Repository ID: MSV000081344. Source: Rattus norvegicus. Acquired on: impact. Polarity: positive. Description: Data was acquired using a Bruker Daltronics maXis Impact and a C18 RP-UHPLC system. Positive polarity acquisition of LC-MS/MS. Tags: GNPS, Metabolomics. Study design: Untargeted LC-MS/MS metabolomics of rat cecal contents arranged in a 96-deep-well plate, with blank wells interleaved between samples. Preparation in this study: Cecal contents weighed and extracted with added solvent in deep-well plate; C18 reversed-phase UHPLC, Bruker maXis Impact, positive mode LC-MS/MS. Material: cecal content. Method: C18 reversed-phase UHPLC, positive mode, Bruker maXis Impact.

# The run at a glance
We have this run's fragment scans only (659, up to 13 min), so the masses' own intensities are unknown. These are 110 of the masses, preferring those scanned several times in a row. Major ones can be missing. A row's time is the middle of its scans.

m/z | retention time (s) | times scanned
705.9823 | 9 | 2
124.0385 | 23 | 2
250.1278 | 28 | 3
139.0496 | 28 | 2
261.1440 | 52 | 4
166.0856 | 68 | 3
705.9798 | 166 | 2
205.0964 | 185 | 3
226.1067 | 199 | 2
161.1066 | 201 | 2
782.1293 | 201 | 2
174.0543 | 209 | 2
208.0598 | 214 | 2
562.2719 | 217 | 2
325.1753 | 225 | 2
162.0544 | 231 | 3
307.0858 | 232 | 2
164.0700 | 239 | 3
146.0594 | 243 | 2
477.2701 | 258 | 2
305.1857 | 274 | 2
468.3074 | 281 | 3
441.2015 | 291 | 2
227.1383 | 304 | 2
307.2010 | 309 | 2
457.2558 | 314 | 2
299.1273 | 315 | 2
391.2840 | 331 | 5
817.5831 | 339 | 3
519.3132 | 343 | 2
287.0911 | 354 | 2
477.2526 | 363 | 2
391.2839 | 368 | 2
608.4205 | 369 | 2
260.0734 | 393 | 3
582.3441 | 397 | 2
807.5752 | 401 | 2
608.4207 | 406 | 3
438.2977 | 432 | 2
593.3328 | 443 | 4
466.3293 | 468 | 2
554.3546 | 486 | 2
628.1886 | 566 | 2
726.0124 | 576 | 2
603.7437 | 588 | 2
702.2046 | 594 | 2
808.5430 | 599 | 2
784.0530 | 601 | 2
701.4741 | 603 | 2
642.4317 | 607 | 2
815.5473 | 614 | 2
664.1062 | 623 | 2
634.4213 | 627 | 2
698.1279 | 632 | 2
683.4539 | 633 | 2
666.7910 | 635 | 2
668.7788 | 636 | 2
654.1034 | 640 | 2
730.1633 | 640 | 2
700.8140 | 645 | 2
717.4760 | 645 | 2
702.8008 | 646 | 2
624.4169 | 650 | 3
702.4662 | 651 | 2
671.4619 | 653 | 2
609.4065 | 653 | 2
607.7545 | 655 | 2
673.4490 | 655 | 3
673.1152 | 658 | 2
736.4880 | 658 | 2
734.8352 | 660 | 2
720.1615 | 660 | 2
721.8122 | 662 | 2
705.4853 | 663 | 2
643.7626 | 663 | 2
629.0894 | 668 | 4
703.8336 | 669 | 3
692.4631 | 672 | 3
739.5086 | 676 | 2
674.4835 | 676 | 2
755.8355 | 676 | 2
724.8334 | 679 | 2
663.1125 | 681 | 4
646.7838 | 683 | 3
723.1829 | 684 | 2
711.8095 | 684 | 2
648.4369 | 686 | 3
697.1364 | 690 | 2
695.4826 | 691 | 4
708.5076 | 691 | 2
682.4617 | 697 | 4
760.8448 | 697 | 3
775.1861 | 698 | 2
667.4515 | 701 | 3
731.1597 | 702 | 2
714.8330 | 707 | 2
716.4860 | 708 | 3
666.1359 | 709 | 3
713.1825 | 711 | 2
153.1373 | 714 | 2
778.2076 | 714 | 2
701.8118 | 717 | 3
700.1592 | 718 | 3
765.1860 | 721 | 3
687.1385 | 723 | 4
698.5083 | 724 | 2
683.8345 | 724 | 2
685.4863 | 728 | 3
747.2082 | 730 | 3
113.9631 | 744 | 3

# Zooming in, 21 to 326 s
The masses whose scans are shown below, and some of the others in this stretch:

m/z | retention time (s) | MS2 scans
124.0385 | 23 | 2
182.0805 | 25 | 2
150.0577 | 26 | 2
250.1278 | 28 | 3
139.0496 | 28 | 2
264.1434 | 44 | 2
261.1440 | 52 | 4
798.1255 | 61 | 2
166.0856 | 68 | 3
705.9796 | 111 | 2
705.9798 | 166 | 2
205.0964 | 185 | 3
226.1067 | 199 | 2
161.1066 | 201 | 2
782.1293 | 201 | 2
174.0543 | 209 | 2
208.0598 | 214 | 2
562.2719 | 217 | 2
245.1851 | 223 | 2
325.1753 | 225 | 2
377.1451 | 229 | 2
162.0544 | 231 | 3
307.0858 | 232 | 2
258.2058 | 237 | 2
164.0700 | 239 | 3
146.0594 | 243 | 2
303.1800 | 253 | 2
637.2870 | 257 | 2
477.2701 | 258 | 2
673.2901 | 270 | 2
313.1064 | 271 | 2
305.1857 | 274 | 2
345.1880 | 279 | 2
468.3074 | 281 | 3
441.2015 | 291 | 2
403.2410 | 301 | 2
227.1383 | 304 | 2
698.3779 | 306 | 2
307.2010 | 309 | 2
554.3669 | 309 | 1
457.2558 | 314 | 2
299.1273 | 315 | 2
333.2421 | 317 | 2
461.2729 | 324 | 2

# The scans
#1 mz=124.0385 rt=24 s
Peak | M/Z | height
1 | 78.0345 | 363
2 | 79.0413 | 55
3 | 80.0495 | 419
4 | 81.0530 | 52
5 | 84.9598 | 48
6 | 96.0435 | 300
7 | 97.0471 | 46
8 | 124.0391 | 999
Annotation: [M+H]+ of C6H5NO2, probably nicotinic acid, O=C(O)c1cccnc1. (p = 0.88). Likely class: Pyridines and derivatives.
Candidates for C6H5NO2 [M+H]+, with the chance of each: nicotinic acid, O=C(O)c1cccnc1, p=0.88 | something else, p=0.12
Peak formulas, by exact mass: 78.0345 = C5H4N+ (loss of CH2O2) | 80.0495 = C5H6N+ (loss of CO2) | 96.0435 = C5H6NO+ (loss of CO) | 124.0391 = C6H6NO2+ (precursor)

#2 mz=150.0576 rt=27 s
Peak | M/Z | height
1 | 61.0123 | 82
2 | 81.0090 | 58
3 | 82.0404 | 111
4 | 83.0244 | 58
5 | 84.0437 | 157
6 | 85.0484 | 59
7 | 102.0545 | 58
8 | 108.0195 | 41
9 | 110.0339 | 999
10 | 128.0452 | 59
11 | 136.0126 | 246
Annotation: Tentative composition C5H12NO2S+. Some main peaks are unassigned, so the spectrum may be mixed.

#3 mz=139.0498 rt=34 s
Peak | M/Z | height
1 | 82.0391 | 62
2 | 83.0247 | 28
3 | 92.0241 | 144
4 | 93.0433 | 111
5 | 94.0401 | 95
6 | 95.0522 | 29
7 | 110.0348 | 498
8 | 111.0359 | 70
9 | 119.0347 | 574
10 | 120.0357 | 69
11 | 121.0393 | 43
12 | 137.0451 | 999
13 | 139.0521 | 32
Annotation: C6H7N2O2+; most likely C6H6N2O2 as [M+H]+. No structure assigned. Some main peaks are unassigned, so the spectrum may be mixed.

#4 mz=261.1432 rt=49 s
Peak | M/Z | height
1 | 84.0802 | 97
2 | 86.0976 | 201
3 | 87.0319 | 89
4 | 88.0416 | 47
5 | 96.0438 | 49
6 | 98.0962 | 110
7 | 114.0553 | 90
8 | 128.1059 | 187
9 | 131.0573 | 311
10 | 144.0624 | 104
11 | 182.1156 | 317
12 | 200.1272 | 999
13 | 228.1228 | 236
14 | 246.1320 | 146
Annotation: Tentative composition C11H21N2O5+. (p = 0.86).
Peak formulas, by exact mass: 84.0802 = C5H10N+ | 96.0438 = C5H6NO+ | 98.0962 = C6H12N+ | 114.0553 = C5H8NO2+ | 128.1059 = C7H14NO+ | 182.1156 = C10H16NO2+ (loss of CH5NO3) | 200.1272 = C10H18NO3+ (loss of CH3NO2)

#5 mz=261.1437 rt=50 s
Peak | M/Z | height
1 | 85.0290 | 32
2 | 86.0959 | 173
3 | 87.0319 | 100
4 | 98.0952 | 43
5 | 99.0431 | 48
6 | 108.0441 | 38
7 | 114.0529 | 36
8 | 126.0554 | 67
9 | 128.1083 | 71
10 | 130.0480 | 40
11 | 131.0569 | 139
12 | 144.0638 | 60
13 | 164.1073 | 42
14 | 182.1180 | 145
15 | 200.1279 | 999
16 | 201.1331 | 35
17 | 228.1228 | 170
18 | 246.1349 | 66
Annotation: Tentative composition C11H21N2O5+. (p = 0.86).
Peak formulas, by exact mass: 86.0959 = C5H12N+ | 98.0952 = C6H12N+ | 99.0431 = C5H7O2+ | 126.0554 = C6H8NO2+ | 130.0480 = C5H8NO3+ | 144.0638 = C6H10NO3+ | 164.1073 = C10H14NO+ | 182.1180 = C10H16NO2+ (loss of CH5NO3) | 200.1279 = C10H18NO3+ (loss of CH3NO2)

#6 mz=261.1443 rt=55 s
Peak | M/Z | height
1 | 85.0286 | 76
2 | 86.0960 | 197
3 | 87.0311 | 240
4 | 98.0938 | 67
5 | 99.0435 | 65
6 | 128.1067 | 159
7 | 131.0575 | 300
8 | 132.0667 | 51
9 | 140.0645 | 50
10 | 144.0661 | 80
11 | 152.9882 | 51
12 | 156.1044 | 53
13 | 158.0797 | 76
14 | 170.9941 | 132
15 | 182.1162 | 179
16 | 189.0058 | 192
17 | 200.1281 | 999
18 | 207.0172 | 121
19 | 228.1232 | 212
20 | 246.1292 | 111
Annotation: Tentative composition C11H21N2O5+. (p = 0.86).
Peak formulas, by exact mass: 85.0286 = C4H5O2+ | 86.0960 = C5H12N+ | 99.0435 = C5H7O2+ | 128.1067 = C7H14NO+ | 144.0661 = C6H10NO3+ | 158.0797 = C7H12NO3+ | 182.1162 = C10H16NO2+ (loss of CH5NO3) | 200.1281 = C10H18NO3+ (loss of CH3NO2)

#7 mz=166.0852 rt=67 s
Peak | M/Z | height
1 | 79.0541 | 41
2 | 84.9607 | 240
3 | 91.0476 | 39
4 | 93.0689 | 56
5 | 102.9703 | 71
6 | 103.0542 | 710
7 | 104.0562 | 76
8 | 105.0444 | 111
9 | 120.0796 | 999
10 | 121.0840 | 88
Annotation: [M+H]+ of C9H11NO2; probably Phenylalanine, NC(Cc1ccccc1)C(=O)O or a near isomer. (p = 0.74). Likely class: Carboxylic acids and derivatives.
Candidates for C9H11NO2 [M+H]+, with the chance of each: Phenylalanine, NC(Cc1ccccc1)C(=O)O, p=0.45 | something else, p=0.55
Peak formulas, by exact mass: 79.0541 = C6H7+ (loss of C3H5NO2) | 93.0689 = C7H9+ (loss of C2H3NO2) | 103.0542 = C8H7+ (loss of CH5NO2) | 120.0796 = C8H10N+ (loss of CH2O2)

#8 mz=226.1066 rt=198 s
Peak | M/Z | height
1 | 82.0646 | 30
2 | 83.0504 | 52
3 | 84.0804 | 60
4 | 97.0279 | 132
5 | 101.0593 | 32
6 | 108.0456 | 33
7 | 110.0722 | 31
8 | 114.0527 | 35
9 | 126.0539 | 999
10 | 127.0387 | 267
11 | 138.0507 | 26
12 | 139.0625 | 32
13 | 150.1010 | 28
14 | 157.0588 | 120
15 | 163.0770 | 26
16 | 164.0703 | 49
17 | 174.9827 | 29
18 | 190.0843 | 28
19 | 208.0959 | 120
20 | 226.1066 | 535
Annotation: Tentative composition C11H16NO4+. (p = 0.65).
Peak formulas, by exact mass: 84.0804 = C5H10N+ | 97.0279 = C5H5O2+ | 126.0539 = C6H8NO2+ | 127.0387 = C6H7O3+ (loss of C5H9NO) | 164.0703 = C9H10NO2+ (loss of C2H6O2) | 208.0959 = C11H14NO3+ (loss of H2O) | 226.1066 = C11H16NO4+ (precursor)

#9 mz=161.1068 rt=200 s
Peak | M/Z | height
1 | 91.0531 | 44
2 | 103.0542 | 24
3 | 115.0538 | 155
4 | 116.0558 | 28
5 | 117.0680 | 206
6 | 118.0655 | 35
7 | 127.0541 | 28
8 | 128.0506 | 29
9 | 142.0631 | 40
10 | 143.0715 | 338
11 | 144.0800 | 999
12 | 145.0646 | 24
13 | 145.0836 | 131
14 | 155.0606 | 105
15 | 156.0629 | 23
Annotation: [M+H]+ of C10H12N2, probably Tryptamine, NCCc1c[nH]c2ccccc12. (p = 0.83). Likely class: Indoles and derivatives.
Candidates for C10H12N2 [M+H]+, with the chance of each: Tryptamine, NCCc1c[nH]c2ccccc12, p=0.83 | something else, p=0.17
Peak formulas, by exact mass: 91.0531 = C7H7+ (loss of C3H6N2) | 115.0538 = C9H7+ (loss of CH6N2) | 117.0680 = C9H9+ (loss of CH4N2) | 144.0800 = C10H10N+ (loss of NH3)

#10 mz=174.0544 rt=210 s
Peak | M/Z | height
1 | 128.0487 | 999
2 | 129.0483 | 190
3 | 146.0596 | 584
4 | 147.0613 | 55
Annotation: Tentatively 2-quinolinecarboxylic acid, O=C(O)c1ccc2ccccc2n1 (C10H7NO2, [M+H]+). (p = 0.64).
Candidates for C10H7NO2 [M+H]+, with the chance of each: 2-quinolinecarboxylic acid, O=C(O)c1ccc2ccccc2n1, p=0.64 | something else, p=0.36
Peak formulas, by exact mass: 128.0487 = C9H6N+ (loss of CH2O2) | 146.0596 = C9H8NO+ (loss of CO)

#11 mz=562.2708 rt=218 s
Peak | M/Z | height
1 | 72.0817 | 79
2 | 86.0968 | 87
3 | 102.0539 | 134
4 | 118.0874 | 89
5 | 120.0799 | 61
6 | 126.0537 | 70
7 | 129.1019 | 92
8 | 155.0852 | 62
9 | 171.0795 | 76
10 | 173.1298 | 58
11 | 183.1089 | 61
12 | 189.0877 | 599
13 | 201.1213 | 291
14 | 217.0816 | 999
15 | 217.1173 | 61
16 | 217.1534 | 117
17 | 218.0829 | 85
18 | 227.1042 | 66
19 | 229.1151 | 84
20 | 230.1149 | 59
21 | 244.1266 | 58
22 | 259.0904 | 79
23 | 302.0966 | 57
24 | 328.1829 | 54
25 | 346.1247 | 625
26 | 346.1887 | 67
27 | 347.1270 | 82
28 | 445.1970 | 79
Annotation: Fragments with one fitting formula: 155.0852 C12H11+, 102.0539 C4H8NO2+, 86.0968 C5H12N+, 72.0817 C4H10N+. Formula: undetermined. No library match.

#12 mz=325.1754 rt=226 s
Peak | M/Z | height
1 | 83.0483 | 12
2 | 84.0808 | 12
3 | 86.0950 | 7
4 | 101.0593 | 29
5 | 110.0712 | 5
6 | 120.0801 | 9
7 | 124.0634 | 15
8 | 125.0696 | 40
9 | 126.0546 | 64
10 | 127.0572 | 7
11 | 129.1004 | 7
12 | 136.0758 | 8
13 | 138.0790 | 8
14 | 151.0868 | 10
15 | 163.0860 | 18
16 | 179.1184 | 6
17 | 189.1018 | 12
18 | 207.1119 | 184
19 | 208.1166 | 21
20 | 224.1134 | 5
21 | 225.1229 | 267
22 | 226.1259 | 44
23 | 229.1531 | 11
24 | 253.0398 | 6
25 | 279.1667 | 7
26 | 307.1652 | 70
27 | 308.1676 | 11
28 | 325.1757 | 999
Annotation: Tentative composition C16H25N2O5+. A better scan would help confirm this. (p = 0.70).
Peak formulas, by exact mass: 83.0483 = C5H7O+ | 84.0808 = C5H10N+ | 101.0593 = C5H9O2+ | 125.0696 = C6H9N2O+ | 126.0546 = C6H8NO2+ | 163.0860 = C9H11N2O+ | 189.1018 = C11H13N2O+ | 207.1119 = C11H15N2O2+ | 225.1229 = C11H17N2O3+ | 307.1652 = C16H23N2O4+ (loss of H2O) | 325.1757 = C16H25N2O5+ (precursor)

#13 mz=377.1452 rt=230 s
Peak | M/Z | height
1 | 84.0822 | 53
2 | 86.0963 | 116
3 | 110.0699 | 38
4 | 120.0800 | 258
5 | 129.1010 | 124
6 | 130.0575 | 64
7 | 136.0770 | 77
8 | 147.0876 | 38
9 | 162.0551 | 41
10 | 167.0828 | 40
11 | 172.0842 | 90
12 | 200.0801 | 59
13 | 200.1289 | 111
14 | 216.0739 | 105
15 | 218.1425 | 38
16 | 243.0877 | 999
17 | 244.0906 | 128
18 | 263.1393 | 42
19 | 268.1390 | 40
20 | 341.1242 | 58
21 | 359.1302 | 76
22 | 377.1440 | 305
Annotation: [M+H]+ of C17H20N4O6, probably Riboflavin, Cc1cc2nc3c(=O)[nH]c(=O)nc-3n(CC(O)C(O)C(O)CO)c2cc1C. (p = 0.88). Likely class: Pteridines and derivatives.
Candidates for C17H20N4O6 [M+H]+, with the chance of each: Riboflavin, Cc1cc2nc3c(=O)[nH]c(=O)nc-3n(CC(O)C(O)C(O)CO)c2cc1C, p=0.88 | something else, p=0.12
Peak formulas, by exact mass: 86.0963 = C5H12N+ | 120.0800 = C8H10N+ | 129.1010 = C6H13N2O+ | 162.0551 = C9H8NO2+ | 200.0801 = C11H10N3O+ | 243.0877 = C12H11N4O2+ from *n1c2nc(=O)[nH]c(=O)c-2nc2cc(C)c(C)cc21 | 263.1393 = C14H19N2O3+ | 341.1242 = C17H17N4O4+ (loss of 2 H2O) | 377.1440 = C17H21N4O6+ (precursor)

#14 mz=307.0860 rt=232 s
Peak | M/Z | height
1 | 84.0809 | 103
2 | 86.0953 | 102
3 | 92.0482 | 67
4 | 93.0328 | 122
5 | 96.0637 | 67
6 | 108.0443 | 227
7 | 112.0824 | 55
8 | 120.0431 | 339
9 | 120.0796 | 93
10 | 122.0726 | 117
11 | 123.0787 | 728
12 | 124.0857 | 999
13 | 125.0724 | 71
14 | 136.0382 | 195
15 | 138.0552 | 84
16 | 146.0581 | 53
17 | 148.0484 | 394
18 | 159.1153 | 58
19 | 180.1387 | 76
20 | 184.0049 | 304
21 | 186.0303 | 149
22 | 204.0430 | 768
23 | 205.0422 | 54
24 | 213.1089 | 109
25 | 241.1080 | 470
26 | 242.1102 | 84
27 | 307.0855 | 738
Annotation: [M+H]+ of C13H14N4O3S, probably Cc1cc(C)nc(NS(=O)(=O)c2ccc(NC=O)cc2)n1. (p = 0.72). Likely class: Benzene and substituted derivatives.
Candidates for C13H14N4O3S [M+H]+, with the chance of each: Cc1cc(C)nc(NS(=O)(=O)c2ccc(NC=O)cc2)n1, p=0.72 | something else, p=0.28
Peak formulas, by exact mass: 84.0809 = C5H10N+ | 92.0482 = C6H6N+ | 93.0328 = C6H5O+ | 108.0443 = C6H6NO+ | 120.0431 = C7H6NO+ from *c1ccc(NC=O)cc1 | 120.0796 = C8H10N+ | 124.0857 = C6H10N3+ from *Nc1nc(C)cc(C)n1 | 136.0382 = C7H6NO2+ | 138.0552 = C7H8NO2+ | 184.0049 = C7H6NO3S+ from *S(=O)(=O)c1ccc(NC=O)cc1 | 204.0430 = C6H10N3O3S+ | 205.0422 = C10H9N2OS+ | 241.1080 = C13H13N4O+ (loss of H2O2S) | 307.0855 = C13H15N4O3S+ (precursor)

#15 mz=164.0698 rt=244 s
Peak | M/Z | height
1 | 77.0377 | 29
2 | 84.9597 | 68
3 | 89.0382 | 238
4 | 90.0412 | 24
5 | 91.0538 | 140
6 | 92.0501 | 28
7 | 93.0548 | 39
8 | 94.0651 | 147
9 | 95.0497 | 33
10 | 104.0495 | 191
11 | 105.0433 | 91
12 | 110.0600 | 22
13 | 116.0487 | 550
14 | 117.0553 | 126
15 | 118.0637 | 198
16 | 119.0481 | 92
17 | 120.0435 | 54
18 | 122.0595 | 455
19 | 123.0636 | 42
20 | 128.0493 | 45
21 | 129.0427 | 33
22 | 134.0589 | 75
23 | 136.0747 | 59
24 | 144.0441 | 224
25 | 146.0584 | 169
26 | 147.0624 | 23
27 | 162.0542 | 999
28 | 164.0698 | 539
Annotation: C9H10NO2+; most likely C9H9NO2 as [M+H]+. No structure assigned. (p = 0.84).
Peak formulas, by exact mass: 89.0382 = C7H5+ (loss of C2H5NO2) | 91.0538 = C7H7+ (loss of C2H3NO2) | 94.0651 = C6H8N+ (loss of C3H2O2) | 104.0495 = C7H6N+ (loss of C2H4O2) | 116.0487 = C8H6N+ (loss of CH4O2) | 118.0637 = C8H8N+ (loss of CH2O2) | 119.0481 = C8H7O+ (loss of CH3NO) | 120.0435 = C7H6NO+ (loss of C2H4O) | 122.0595 = C7H8NO+ (loss of C2H2O) | 128.0493 = C9H6N+ (loss of 2 H2O) | 134.0589 = C8H8NO+ (loss of CH2O) | 136.0747 = C8H10NO+ (loss of CO) | 146.0584 = C9H8NO+ (loss of H2O) | 164.0698 = C9H10NO2+ (precursor)

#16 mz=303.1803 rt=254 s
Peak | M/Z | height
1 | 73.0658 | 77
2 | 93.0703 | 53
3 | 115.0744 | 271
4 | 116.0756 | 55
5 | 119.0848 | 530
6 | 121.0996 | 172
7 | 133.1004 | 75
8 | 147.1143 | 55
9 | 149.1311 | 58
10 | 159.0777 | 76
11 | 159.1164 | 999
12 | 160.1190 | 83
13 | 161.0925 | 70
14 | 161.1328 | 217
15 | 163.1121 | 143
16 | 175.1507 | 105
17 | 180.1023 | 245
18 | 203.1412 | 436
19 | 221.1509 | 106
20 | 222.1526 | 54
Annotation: Tentative composition C15H27O6+. (p = 0.75).
Peak formulas, by exact mass: 73.0658 = C4H9O+ | 93.0703 = C7H9+ | 115.0744 = C6H11O2+ | 119.0848 = C9H11+ | 121.0996 = C9H13+ | 133.1004 = C10H13+ | 149.1311 = C11H17+ | 159.1164 = C12H15+ | 161.1328 = C12H17+ | 163.1121 = C11H15O+ | 203.1412 = C14H19O+ | 221.1509 = C14H21O2+

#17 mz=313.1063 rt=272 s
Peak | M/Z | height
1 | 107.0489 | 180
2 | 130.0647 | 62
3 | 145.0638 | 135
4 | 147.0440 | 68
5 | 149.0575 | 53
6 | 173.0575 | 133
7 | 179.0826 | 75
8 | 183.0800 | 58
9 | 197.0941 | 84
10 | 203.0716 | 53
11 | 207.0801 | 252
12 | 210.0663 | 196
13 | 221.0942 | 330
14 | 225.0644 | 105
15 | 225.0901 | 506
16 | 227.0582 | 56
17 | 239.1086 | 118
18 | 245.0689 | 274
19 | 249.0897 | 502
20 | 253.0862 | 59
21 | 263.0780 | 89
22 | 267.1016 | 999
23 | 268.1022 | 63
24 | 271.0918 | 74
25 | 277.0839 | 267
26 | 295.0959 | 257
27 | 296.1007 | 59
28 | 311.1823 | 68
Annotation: C18H17O5+; most likely C18H16O5 as [M+H]+. No structure assigned. (p = 0.86).
Peak formulas, by exact mass: 107.0489 = C7H7O+ | 145.0638 = C10H9O+ | 147.0440 = C9H7O2+ | 173.0575 = C11H9O2+ | 183.0800 = C13H11O+ | 197.0941 = C14H13O+ | 207.0801 = C15H11O+ | 221.0942 = C16H13O+ (loss of C2H4O4) | 225.0901 = C15H13O2+ (loss of C3H4O3) | 249.0897 = C17H13O2+ (loss of CH2O2 + H2O) | 253.0862 = C16H13O3+ (loss of C2H4O2) | 267.1016 = C17H15O3+ (loss of CH2O2) | 277.0839 = C18H13O3+ (loss of 2 H2O) | 295.0959 = C18H15O4+ (loss of H2O)

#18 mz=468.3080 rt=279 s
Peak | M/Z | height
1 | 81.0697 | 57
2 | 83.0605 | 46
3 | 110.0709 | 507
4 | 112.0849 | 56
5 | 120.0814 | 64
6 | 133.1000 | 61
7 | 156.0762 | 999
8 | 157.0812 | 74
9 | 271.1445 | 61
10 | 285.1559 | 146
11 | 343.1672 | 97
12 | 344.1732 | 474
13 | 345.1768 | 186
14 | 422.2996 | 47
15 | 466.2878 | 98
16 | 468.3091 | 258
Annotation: Tentative composition C24H42N3O6+. A better scan would help confirm this. (p = 0.78).
Candidates for C24H41N3O6 [M+H]+, with the chance of each: CCCCCCCCC1OOC(CCCCCCCC(=O)NC(Cc2cnc[nH]2)C(=O)O)O1 (in silico), p=0.14 | something else, p=0.86
Peak formulas, by exact mass: 81.0697 = C6H9+ | 83.0605 = C4H7N2+ | 110.0709 = C5H8N3+ | 120.0814 = C8H10N+ | 133.1000 = C10H13+ | 156.0762 = C6H10N3O2+ | 422.2996 = C23H40N3O4+ (loss of CH2O2) | 468.3091 = C24H42N3O6+ (precursor)

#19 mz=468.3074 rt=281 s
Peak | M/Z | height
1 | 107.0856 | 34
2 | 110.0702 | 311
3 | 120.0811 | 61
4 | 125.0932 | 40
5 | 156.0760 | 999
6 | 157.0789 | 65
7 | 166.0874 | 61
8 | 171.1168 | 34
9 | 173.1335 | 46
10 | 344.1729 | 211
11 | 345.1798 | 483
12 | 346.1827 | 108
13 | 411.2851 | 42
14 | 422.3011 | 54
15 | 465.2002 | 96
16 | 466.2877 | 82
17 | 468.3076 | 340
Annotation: C24H42N3O6+; most likely C24H41N3O6 as [M+H]+. No structure assigned. A better scan would help confirm this. (p = 0.72).
Candidates for C24H41N3O6 [M+H]+, with the chance of each: CCCCCCCCC1OOC(CCCCCCCC(=O)NC(Cc2cnc[nH]2)C(=O)O)O1 (in silico), p=0.14 | something else, p=0.86
Peak formulas, by exact mass: 110.0702 = C5H8N3+ | 120.0811 = C8H10N+ | 156.0760 = C6H10N3O2+ | 411.2851 = C22H39N2O5+ (loss of C2H3NO) | 422.3011 = C23H40N3O4+ (loss of CH2O2) | 468.3076 = C24H42N3O6+ (precursor)

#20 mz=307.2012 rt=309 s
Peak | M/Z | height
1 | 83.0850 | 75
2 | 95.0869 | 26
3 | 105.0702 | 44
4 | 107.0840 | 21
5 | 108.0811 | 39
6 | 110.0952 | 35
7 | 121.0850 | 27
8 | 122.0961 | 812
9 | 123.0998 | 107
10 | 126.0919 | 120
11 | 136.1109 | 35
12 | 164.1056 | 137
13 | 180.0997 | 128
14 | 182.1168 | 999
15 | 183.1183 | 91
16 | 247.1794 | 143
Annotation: Tentative composition C17H27N2O3+. (p = 0.51).
Peak formulas, by exact mass: 83.0850 = C6H11+ | 105.0702 = C8H9+ | 122.0961 = C8H12N+ | 126.0919 = C7H12NO+ | 164.1056 = C10H14NO+ | 180.0997 = C10H14NO2+ | 182.1168 = C10H16NO2+ | 247.1794 = C15H23N2O+ (loss of C2H4O2)

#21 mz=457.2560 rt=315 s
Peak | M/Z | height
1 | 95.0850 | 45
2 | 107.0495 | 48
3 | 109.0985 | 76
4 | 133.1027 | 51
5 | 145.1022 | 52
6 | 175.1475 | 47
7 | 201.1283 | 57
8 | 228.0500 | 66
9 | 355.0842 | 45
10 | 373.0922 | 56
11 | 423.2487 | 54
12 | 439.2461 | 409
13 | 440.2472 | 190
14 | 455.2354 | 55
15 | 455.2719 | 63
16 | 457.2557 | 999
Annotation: Tentative composition C25H38NaO6+.

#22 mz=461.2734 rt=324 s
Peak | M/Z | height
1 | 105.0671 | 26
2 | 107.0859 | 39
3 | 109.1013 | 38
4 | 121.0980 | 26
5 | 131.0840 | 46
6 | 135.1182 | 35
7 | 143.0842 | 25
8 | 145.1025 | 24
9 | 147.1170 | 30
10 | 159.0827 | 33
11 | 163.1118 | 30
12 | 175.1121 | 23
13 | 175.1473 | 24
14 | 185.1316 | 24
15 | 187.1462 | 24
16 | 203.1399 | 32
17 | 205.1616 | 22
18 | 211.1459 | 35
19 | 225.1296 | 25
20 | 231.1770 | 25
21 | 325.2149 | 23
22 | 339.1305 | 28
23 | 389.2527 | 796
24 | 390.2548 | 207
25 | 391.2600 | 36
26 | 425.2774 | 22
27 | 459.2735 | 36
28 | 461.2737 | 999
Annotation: C21H42NaO9+; most likely C21H42O9 as [M+Na]+. No structure assigned. (p = 0.72).
Candidates for C21H42O9 [M+Na]+, with the chance of each: CCCCCCOCCOCCOCCOCCOCCOCCOCCC(=O)O, p=0.41 | CC(O)COC(C)COC(C)COC(C)COC(C)COC(C)COCCC(=O)O, p=0.08 | something else, p=0.51
Peak formulas, by exact mass: 107.0859 = C8H11+ | 109.1013 = C8H13+ | 131.0840 = C10H11+ | 389.2527 = C20H37O7+ | 461.2737 = C21H42NaO9+ (precursor)

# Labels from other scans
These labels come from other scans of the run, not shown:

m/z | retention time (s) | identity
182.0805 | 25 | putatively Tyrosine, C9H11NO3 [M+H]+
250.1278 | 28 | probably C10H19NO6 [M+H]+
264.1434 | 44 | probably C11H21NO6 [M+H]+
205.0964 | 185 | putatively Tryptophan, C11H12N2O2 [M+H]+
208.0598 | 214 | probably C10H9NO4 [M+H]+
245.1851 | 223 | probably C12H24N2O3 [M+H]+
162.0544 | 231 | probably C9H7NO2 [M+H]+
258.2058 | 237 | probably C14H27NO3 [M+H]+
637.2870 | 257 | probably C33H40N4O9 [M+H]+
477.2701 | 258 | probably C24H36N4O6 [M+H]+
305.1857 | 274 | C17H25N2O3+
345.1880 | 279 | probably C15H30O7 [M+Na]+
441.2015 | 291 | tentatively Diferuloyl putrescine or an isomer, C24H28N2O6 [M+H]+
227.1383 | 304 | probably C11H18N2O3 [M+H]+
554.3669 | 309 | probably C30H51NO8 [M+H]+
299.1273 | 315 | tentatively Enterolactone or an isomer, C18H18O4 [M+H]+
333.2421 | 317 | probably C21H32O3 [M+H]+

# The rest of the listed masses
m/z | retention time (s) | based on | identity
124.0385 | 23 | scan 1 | likely nicotinic acid, C6H5NO2 [M+H]+
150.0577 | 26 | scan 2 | tentatively C5H12NO2S+ (the spectrum may be mixed)
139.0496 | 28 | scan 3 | probably C6H6N2O2 [M+H]+ (the spectrum may be mixed)
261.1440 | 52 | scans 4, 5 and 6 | tentatively C11H21N2O5+
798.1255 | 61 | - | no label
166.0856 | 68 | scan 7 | likely Phenylalanine or an isomer, C9H11NO2 [M+H]+
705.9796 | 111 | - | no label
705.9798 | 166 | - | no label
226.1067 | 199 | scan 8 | tentatively C11H16NO4+
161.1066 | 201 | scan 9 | likely Tryptamine, C10H12N2 [M+H]+
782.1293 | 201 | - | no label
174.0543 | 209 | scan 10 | tentatively 2-quinolinecarboxylic acid, C10H7NO2 [M+H]+
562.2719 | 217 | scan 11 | no label
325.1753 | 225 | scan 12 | tentatively C16H25N2O5+
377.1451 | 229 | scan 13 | likely Riboflavin, C17H20N4O6 [M+H]+
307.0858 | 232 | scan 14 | likely Cc1cc(C)nc(NS(=O)(=O)c2ccc(NC=O)cc2)n1, C13H14N4O3S [M+H]+
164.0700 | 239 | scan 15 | probably C9H9NO2 [M+H]+
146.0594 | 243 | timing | probably [M+H-H2O]+ of the molecule that gives 164.0700 (C9H9NO2)
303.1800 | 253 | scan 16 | tentatively C15H27O6+
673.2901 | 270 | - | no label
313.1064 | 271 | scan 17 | probably C18H16O5 [M+H]+
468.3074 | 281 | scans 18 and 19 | probably C24H41N3O6 [M+H]+
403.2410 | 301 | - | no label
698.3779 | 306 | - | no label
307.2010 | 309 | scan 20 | tentatively C17H27N2O3+
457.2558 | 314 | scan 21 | tentatively C25H38NaO6+
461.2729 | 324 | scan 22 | probably C21H42O9 [M+Na]+

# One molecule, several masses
- At 239 s, 2 masses probably come from one molecule, C9H9NO2: 164.0700 [M+H]+ and 146.0594 [M+H-H2O]+.